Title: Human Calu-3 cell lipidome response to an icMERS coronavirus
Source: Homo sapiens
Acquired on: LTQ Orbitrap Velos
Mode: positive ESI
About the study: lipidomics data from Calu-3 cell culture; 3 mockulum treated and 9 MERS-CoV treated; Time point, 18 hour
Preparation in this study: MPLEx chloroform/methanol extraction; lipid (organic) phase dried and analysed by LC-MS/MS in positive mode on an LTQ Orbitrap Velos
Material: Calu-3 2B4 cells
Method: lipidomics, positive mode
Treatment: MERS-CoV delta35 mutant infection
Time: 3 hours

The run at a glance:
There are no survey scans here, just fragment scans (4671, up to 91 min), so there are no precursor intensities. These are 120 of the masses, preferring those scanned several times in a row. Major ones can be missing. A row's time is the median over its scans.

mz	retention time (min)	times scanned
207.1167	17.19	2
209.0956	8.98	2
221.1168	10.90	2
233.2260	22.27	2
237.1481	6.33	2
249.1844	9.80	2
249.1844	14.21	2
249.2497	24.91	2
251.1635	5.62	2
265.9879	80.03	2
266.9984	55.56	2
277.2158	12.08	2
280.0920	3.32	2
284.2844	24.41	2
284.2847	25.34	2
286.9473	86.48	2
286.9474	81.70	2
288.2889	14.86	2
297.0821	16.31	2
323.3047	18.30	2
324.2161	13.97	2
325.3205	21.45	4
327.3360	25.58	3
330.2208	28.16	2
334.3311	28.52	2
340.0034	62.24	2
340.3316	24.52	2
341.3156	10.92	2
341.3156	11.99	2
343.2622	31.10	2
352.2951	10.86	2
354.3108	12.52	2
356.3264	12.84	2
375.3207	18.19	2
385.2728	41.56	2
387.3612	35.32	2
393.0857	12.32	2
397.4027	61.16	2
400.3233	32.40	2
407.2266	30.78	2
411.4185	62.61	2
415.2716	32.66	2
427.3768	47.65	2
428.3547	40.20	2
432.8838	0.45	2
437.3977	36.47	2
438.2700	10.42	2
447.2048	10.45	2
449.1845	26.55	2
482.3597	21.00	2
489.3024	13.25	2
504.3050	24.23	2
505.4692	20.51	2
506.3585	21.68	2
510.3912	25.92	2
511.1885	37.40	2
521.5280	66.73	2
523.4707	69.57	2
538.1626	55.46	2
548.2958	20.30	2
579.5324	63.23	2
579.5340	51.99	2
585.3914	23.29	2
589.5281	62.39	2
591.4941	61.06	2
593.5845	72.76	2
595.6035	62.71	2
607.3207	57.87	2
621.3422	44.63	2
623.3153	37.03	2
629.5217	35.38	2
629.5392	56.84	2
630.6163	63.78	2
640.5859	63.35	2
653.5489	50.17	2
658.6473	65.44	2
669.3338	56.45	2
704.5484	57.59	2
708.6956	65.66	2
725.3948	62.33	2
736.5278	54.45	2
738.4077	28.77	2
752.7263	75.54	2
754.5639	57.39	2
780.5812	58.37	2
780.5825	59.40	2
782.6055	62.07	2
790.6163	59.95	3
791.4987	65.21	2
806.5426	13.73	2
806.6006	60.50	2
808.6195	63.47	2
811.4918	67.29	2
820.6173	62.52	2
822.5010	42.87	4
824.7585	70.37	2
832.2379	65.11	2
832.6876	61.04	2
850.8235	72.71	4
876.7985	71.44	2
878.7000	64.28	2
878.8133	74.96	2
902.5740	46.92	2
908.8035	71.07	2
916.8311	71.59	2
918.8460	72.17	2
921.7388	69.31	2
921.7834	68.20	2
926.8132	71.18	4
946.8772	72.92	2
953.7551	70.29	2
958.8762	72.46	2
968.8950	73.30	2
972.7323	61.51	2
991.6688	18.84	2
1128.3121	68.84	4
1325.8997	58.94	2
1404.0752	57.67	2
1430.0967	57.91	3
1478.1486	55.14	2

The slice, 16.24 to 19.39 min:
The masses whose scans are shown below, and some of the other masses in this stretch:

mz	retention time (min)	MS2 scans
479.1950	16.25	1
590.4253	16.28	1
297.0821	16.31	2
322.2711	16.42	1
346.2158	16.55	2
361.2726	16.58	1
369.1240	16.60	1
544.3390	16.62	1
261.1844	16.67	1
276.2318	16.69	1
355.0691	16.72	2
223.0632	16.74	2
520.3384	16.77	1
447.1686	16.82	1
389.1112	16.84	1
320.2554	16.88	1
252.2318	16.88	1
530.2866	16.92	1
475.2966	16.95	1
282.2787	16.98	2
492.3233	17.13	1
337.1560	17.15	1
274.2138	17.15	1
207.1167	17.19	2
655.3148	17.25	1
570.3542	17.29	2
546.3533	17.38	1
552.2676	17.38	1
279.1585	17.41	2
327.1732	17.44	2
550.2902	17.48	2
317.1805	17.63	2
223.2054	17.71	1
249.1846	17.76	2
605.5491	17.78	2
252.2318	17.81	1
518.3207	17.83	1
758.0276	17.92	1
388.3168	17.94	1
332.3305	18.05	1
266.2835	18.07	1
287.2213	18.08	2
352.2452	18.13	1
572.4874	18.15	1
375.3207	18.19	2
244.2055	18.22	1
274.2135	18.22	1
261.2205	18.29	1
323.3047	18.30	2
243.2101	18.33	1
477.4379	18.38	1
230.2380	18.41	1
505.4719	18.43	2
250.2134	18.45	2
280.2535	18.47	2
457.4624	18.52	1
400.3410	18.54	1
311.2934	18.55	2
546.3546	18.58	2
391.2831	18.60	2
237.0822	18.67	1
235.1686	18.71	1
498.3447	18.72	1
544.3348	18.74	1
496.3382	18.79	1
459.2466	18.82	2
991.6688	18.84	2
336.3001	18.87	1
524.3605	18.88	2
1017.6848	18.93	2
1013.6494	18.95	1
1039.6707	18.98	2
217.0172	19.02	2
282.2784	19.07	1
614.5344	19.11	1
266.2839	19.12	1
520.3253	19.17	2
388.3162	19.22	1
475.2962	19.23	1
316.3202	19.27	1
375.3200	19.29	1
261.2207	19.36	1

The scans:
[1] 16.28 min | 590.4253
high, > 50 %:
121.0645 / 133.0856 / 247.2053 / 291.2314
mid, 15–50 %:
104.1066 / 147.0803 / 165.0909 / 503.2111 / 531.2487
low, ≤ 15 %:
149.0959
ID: Fragments: 291.2314 C19H31O2+, 247.2053 C17H27O+, 121.0645 C8H9O+. Composition C31H60NO9+; not identified further. (p = 0.98)

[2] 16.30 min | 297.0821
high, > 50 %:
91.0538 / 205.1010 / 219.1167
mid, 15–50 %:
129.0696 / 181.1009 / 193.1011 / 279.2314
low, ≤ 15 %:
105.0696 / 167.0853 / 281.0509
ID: Fragments with one fitting formula: 91.0538 C7H7+. Often a marker: 91.0538 (benzyl or tropylium); isomers are possible.

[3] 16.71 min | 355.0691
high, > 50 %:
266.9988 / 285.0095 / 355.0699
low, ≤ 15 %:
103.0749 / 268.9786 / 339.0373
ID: Reads as siloxane background ion. (p = 0.95)

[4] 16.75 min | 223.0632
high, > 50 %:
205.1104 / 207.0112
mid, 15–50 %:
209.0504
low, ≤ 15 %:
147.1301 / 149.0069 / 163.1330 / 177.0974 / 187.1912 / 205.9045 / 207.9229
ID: Reads as siloxane background ion. A better scan would help confirm this. (p = 0.93)

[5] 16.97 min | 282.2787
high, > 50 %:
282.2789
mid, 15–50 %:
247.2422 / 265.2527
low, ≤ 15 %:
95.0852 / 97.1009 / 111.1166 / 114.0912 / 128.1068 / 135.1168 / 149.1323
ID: Neutral losses: NH3 to 265.2527, H2O + NH3 to 247.2422. Assigned ions: 265.2527 C18H33O+, 247.2422 C18H31+, 149.1323 C11H17+, 135.1168 C10H15+, 114.0912 C6H12NO+, 97.1009 C7H13+. Tentatively the lipid FA 18:1 amide (C18H35NO, [M+H]+). (p = 0.54)

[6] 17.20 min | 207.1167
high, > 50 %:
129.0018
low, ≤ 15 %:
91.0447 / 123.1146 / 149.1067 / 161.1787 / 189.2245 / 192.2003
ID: Composition C16H15+; not identified further. A better scan would help confirm this. Much of the strong signal is not assigned to this ion.

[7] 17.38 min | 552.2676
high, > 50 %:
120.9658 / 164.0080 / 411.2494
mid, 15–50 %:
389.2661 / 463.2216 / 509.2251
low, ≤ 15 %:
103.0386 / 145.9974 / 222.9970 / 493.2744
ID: Fragment formulas: 463.2216 C23H37NaO6P+, 164.0080 C2H8NNaO4P+. C26H44NNaO8P+; most likely C26H44NO8P as [M+Na]+. No structure assigned. (p = 0.98). Class: Glycerophospholipids.
Possible structures for C26H44NO8P [M+Na]+ (probability):
CCCCCC=CCC=CCC=CCC=CCCCC(=O)OC(COC=O)COP(=O)(O)OCCN (in silico): 0.14
CCCCCC=CCC=CCC=CCC=CCCCC(=O)OCC(COP(=O)(O)OCCN)OC=O (in silico): 0.06
not listed: 0.80

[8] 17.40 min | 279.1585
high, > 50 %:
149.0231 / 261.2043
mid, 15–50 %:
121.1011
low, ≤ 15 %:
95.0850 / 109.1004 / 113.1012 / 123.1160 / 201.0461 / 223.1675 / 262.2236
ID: Peaks explained: 149.0231 C8H5O3+, 121.1011 C9H13+, 109.1004 C8H13+, 95.0850 C7H11+. C16H23O4+; most likely C16H22O4 as [M+H]+. No structure assigned.

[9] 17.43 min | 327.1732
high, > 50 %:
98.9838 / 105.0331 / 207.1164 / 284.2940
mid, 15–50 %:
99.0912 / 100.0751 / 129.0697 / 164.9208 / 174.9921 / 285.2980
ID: Fragments: 207.1164 C16H15+, 129.0697 C10H9+, 105.0331 C7H5O+. Ion formula probably C24H23O+.

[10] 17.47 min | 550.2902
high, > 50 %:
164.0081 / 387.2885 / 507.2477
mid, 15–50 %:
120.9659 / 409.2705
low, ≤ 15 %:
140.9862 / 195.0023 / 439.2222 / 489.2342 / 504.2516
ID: Neutral losses: C2H8NO4P to 409.2705. Assigned ions: 507.2477 C25H41NaO7P+, 387.2885 C25H39O3+, 164.0081 C2H8NNaO4P+. C27H46NNaO7P+; most likely C27H46NO7P as [M+Na]+. No structure assigned. (p = 0.96)

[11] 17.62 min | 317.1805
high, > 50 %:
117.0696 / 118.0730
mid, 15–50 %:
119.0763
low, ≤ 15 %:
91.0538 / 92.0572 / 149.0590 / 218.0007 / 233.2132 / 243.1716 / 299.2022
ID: Fragments with one fitting formula: 117.0696 C9H9+, 91.0538 C7H7+.

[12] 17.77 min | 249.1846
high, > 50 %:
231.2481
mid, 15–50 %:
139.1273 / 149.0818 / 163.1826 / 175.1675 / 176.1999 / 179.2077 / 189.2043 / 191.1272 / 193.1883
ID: Composition C16H25O2+; not identified further. A better scan would help confirm this. Much of the strong signal is not assigned to this ion.

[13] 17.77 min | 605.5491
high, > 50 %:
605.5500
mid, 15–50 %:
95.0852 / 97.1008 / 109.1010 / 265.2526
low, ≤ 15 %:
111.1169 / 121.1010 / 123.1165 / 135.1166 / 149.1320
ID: Assigned ions: 265.2526 C18H33O+, 109.1010 C8H13+, 95.0852 C7H11+. C39H73O4+; most likely C39H74O5 as [M+H-H2O]+. No structure assigned. (p = 0.90)

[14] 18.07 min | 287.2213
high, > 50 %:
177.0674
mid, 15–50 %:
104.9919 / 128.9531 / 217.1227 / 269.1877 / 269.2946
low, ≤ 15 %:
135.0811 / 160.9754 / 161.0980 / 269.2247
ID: Ion formula probably C16H31O4+. A better scan would help confirm this.

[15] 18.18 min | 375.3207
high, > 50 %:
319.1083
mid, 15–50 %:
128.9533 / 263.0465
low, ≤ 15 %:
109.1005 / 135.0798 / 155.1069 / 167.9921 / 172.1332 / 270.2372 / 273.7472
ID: Fragments with one fitting formula: 172.1332 C9H18NO2+, 155.1069 C9H15O2+, 109.1005 C8H13+.

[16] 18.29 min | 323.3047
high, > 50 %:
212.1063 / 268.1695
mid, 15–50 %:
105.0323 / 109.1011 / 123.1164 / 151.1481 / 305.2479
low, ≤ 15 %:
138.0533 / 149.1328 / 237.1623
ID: Ion formula probably C20H39N2O+. A better scan would help confirm this.

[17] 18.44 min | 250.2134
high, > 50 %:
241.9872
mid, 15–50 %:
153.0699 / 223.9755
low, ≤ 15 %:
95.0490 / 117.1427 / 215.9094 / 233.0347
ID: Ion formula probably C14H29NNaO+. This ion alone may not settle the call. Much of the strong signal is not assigned to this ion.

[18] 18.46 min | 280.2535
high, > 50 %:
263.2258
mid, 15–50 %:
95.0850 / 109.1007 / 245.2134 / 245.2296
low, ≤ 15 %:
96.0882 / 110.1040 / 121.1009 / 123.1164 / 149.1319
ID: Not annotated.

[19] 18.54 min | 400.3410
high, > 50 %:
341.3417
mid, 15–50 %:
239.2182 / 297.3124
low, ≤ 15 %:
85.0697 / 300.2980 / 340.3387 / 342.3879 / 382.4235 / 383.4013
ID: Composition C23H46NO4+; not identified further. (p = 0.97)

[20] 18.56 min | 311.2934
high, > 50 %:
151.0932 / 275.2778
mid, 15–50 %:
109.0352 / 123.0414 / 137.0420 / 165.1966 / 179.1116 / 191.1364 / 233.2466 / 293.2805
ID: Neutral losses: C6H6 to 233.2466. Ion formula probably C20H39O2+. Much of the strong signal is not assigned to this ion.

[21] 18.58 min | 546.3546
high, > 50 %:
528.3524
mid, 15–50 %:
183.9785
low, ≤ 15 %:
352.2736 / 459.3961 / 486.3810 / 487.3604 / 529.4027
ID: Ion formula probably C28H53NO7P+. Much of the strong signal is not assigned to this ion.

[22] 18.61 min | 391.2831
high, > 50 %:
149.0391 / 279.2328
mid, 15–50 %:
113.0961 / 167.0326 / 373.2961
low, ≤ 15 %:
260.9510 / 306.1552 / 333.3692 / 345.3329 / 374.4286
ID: Ion formula probably C24H39O4+.

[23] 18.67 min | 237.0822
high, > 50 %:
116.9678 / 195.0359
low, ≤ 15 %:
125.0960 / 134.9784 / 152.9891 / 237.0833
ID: Reads as inorganic or metal-containing ion. (p = 0.93)

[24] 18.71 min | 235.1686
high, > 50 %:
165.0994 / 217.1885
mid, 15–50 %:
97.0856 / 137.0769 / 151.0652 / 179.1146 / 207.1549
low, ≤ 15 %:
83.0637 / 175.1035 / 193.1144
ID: Composition C15H23O2+; not identified further. A better scan would help confirm this. Much of the strong signal is not assigned to this ion.

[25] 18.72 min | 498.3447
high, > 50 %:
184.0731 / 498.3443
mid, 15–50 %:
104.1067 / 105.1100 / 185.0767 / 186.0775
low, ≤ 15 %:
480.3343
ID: Neutral losses: H2O to 480.3343. Ion formula probably C24H51NO7P+. What was isolated is the M+2 isotope of that ion. (p = 0.70)

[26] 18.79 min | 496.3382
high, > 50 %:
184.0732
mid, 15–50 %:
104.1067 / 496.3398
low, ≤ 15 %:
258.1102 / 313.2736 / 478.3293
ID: Fragments: 478.3293 C24H49NO6P+, 184.0732 C5H15NO4P+, 104.1067 C5H14NO+. lysophosphatidylcholine; LPC 16:0; C24H50NO7P; [M+H]+. Branching and the place of the chain on the backbone are not determined.

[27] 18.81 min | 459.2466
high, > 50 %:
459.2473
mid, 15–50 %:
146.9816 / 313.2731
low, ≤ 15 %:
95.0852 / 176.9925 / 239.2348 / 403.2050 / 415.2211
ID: Assigned ions: 313.2731 C19H37O3+, 146.9816 C2H5NaO4P+. [M+Na]+ of C21H41O7P; a weak lead is C=COP(=O)(O)OCC(O)COC(=O)CCCCCCCCCCCCCCC or something close to it. (p = 0.51). Class: Glycerophospholipids.
Possible structures for C21H41O7P [M+Na]+ (probability):
C=COP(=O)(O)OCC(O)COC(=O)CCCCCCCCCCCCCCC: 0.25
CCCCCCCCCCCCCCCC(=O)OCC(O)COP1(=O)OCCO1 (in silico): 0.10
not listed: 0.65

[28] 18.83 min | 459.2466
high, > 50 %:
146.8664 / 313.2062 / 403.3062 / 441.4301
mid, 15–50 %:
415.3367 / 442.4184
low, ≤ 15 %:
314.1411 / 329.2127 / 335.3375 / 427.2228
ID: Ion formula probably C21H41NaO7P+. A better scan would help confirm this. Much of the strong signal is not assigned to this ion.

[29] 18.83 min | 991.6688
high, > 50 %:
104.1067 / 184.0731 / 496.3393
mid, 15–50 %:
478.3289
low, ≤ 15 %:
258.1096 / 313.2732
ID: Elutes with scan 26, and together they fit one molecule, C24H50NO7P, as [M+H]+ there and [2M+H]+ here. So this ion is probably C48H101N2O14P2+.

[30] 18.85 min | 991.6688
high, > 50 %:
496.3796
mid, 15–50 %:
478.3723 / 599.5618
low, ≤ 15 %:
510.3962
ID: Elutes with scan 26, and together they fit one molecule, C24H50NO7P, as [M+H]+ there and [2M+H]+ here. So this ion is probably C48H101N2O14P2+.

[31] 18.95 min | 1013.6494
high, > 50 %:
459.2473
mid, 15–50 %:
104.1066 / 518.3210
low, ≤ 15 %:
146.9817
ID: Assigned product ions: 518.3210 C24H50NNaO7P+, 104.1066 C5H14NO+. Composition C48H100N2NaO14P2+; not identified further. (p = 0.99) Class: Glycerophospholipids.

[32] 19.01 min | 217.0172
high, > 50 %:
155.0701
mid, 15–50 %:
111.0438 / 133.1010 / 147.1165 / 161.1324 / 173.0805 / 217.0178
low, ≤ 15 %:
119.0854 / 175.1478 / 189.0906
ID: Fragments with one fitting formula: 111.0438 C6H7O2+.

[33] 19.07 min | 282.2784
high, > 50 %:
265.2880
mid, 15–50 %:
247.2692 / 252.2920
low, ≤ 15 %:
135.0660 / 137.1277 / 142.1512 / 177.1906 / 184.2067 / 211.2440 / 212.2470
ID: Ion formula probably C18H36NO+. Much of the strong signal is not assigned to this ion.

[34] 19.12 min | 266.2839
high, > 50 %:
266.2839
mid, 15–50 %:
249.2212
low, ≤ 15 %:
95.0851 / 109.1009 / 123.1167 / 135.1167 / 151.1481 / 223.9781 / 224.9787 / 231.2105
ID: Ion formula probably C18H36N+. A better scan would help confirm this.

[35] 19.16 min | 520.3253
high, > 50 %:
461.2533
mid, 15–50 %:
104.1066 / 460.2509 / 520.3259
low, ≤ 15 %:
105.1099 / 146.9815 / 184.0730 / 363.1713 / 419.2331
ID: Neutral losses: C3H9N to 461.2533. Fragments with one fitting formula: 104.1066 C5H14NO+. Often a marker: 104.1066 (choline); isomers are possible. Ranked ion formulas (unconfirmed): C29H46NO7+, score 0.47.

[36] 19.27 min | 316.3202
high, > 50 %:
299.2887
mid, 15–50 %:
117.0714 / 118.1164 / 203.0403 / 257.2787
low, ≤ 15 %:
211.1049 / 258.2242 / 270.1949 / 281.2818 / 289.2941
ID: Ion formula probably C19H42NO2+. Much of the strong signal is not assigned to this ion.

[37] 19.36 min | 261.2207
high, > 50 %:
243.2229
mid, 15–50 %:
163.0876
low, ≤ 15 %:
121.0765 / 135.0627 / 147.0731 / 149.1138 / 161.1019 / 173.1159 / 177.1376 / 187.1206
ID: Ion formula probably C18H29O+. A better scan would help confirm this. Much of the strong signal is not assigned to this ion.

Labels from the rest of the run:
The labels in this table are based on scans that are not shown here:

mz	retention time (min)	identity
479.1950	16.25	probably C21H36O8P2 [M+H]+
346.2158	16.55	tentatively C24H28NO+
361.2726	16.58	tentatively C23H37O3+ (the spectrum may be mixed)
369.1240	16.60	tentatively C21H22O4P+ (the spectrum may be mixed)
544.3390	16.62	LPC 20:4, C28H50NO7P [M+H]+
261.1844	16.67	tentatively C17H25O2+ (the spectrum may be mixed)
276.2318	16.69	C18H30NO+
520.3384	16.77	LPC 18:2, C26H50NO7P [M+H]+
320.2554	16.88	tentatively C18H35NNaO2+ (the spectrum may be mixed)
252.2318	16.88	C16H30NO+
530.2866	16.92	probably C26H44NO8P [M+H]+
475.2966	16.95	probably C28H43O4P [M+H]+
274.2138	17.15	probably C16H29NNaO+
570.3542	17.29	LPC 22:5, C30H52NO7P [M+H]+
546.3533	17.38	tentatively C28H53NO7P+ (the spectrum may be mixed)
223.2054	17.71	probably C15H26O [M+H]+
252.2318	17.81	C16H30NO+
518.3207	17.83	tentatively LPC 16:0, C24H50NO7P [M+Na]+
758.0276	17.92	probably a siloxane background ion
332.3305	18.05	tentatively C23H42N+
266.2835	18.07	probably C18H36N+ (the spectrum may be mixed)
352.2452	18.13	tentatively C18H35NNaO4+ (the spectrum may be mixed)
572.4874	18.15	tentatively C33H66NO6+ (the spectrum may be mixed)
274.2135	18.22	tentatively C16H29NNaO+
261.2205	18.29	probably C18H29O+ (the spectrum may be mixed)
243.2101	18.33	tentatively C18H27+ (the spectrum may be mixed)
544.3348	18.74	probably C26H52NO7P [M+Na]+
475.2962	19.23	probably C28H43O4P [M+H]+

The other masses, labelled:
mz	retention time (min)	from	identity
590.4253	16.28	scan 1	C31H60NO9+
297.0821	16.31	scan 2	not assigned
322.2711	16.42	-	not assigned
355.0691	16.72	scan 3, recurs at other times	probably a siloxane background ion (perhaps background, or a peak's tail)
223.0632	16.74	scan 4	probably a siloxane background ion
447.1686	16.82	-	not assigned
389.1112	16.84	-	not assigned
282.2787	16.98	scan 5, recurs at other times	tentatively FA 18:1 amide, C18H35NO [M+H]+, usually a lab contaminant (perhaps background, or a peak's tail)
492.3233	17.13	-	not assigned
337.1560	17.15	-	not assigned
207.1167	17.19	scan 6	probably C16H15+ (the spectrum may be mixed)
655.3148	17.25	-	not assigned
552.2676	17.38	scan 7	probably C26H44NO8P [M+Na]+
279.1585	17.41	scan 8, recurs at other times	probably C16H22O4 [M+H]+ (perhaps background, or a peak's tail)
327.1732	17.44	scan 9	tentatively C24H23O+
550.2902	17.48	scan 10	probably C27H46NO7P [M+Na]+
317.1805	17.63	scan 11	not assigned
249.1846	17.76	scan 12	probably C16H25O2+ (the spectrum may be mixed)
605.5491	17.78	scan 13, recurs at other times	probably C39H74O5 [M+H-H2O]+ (perhaps background, or a peak's tail)
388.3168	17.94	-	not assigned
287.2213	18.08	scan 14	tentatively C16H31O4+
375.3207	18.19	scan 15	not assigned
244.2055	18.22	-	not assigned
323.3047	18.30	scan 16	tentatively C20H39N2O+
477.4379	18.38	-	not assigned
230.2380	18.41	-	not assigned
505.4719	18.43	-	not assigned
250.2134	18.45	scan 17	tentatively C14H29NNaO+ (the spectrum may be mixed)
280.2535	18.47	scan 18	not assigned
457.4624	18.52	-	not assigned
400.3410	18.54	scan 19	C23H46NO4+
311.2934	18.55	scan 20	tentatively C20H39O2+ (the spectrum may be mixed)
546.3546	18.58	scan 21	tentatively C28H53NO7P+ (the spectrum may be mixed)
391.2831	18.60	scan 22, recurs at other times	tentatively C24H39O4+ (perhaps background, or a peak's tail)
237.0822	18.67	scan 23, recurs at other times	probably an inorganic or metal-containing ion (perhaps background, or a peak's tail)
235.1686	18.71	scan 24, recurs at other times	probably C15H23O2+ (the spectrum may be mixed) (perhaps background, or a peak's tail)
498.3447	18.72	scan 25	perhaps an isotope peak of C24H51NO7P+
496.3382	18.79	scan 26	LPC 16:0, C24H50NO7P [M+H]+
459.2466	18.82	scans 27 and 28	tentatively C=COP(=O)(O)OCC(O)COC(=O)CCCCCCCCCCCCCCC or an isomer, C21H41O7P [M+Na]+
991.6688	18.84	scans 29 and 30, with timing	probably [2M+H]+ of the molecule that gives 496.3382 (LPC 16:0)
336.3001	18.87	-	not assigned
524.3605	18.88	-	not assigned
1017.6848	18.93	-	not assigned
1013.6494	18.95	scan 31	C48H100N2NaO14P2+
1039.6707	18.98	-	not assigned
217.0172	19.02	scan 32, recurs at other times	not assigned (perhaps background, or a peak's tail)
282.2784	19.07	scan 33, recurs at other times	tentatively C18H36NO+ (the spectrum may be mixed) (perhaps background, or a peak's tail)
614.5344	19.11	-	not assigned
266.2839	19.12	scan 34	tentatively C18H36N+
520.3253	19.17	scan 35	not assigned
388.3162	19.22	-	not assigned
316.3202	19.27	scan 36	tentatively C19H42NO2+ (the spectrum may be mixed)
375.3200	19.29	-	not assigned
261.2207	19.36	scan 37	tentatively C18H29O+ (the spectrum may be mixed)

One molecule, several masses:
- At 18.79 min, 2 masses probably come from one molecule, LPC 16:0 (C24H50NO7P): 496.3382 [M+H]+ and 991.6688 [2M+H]+.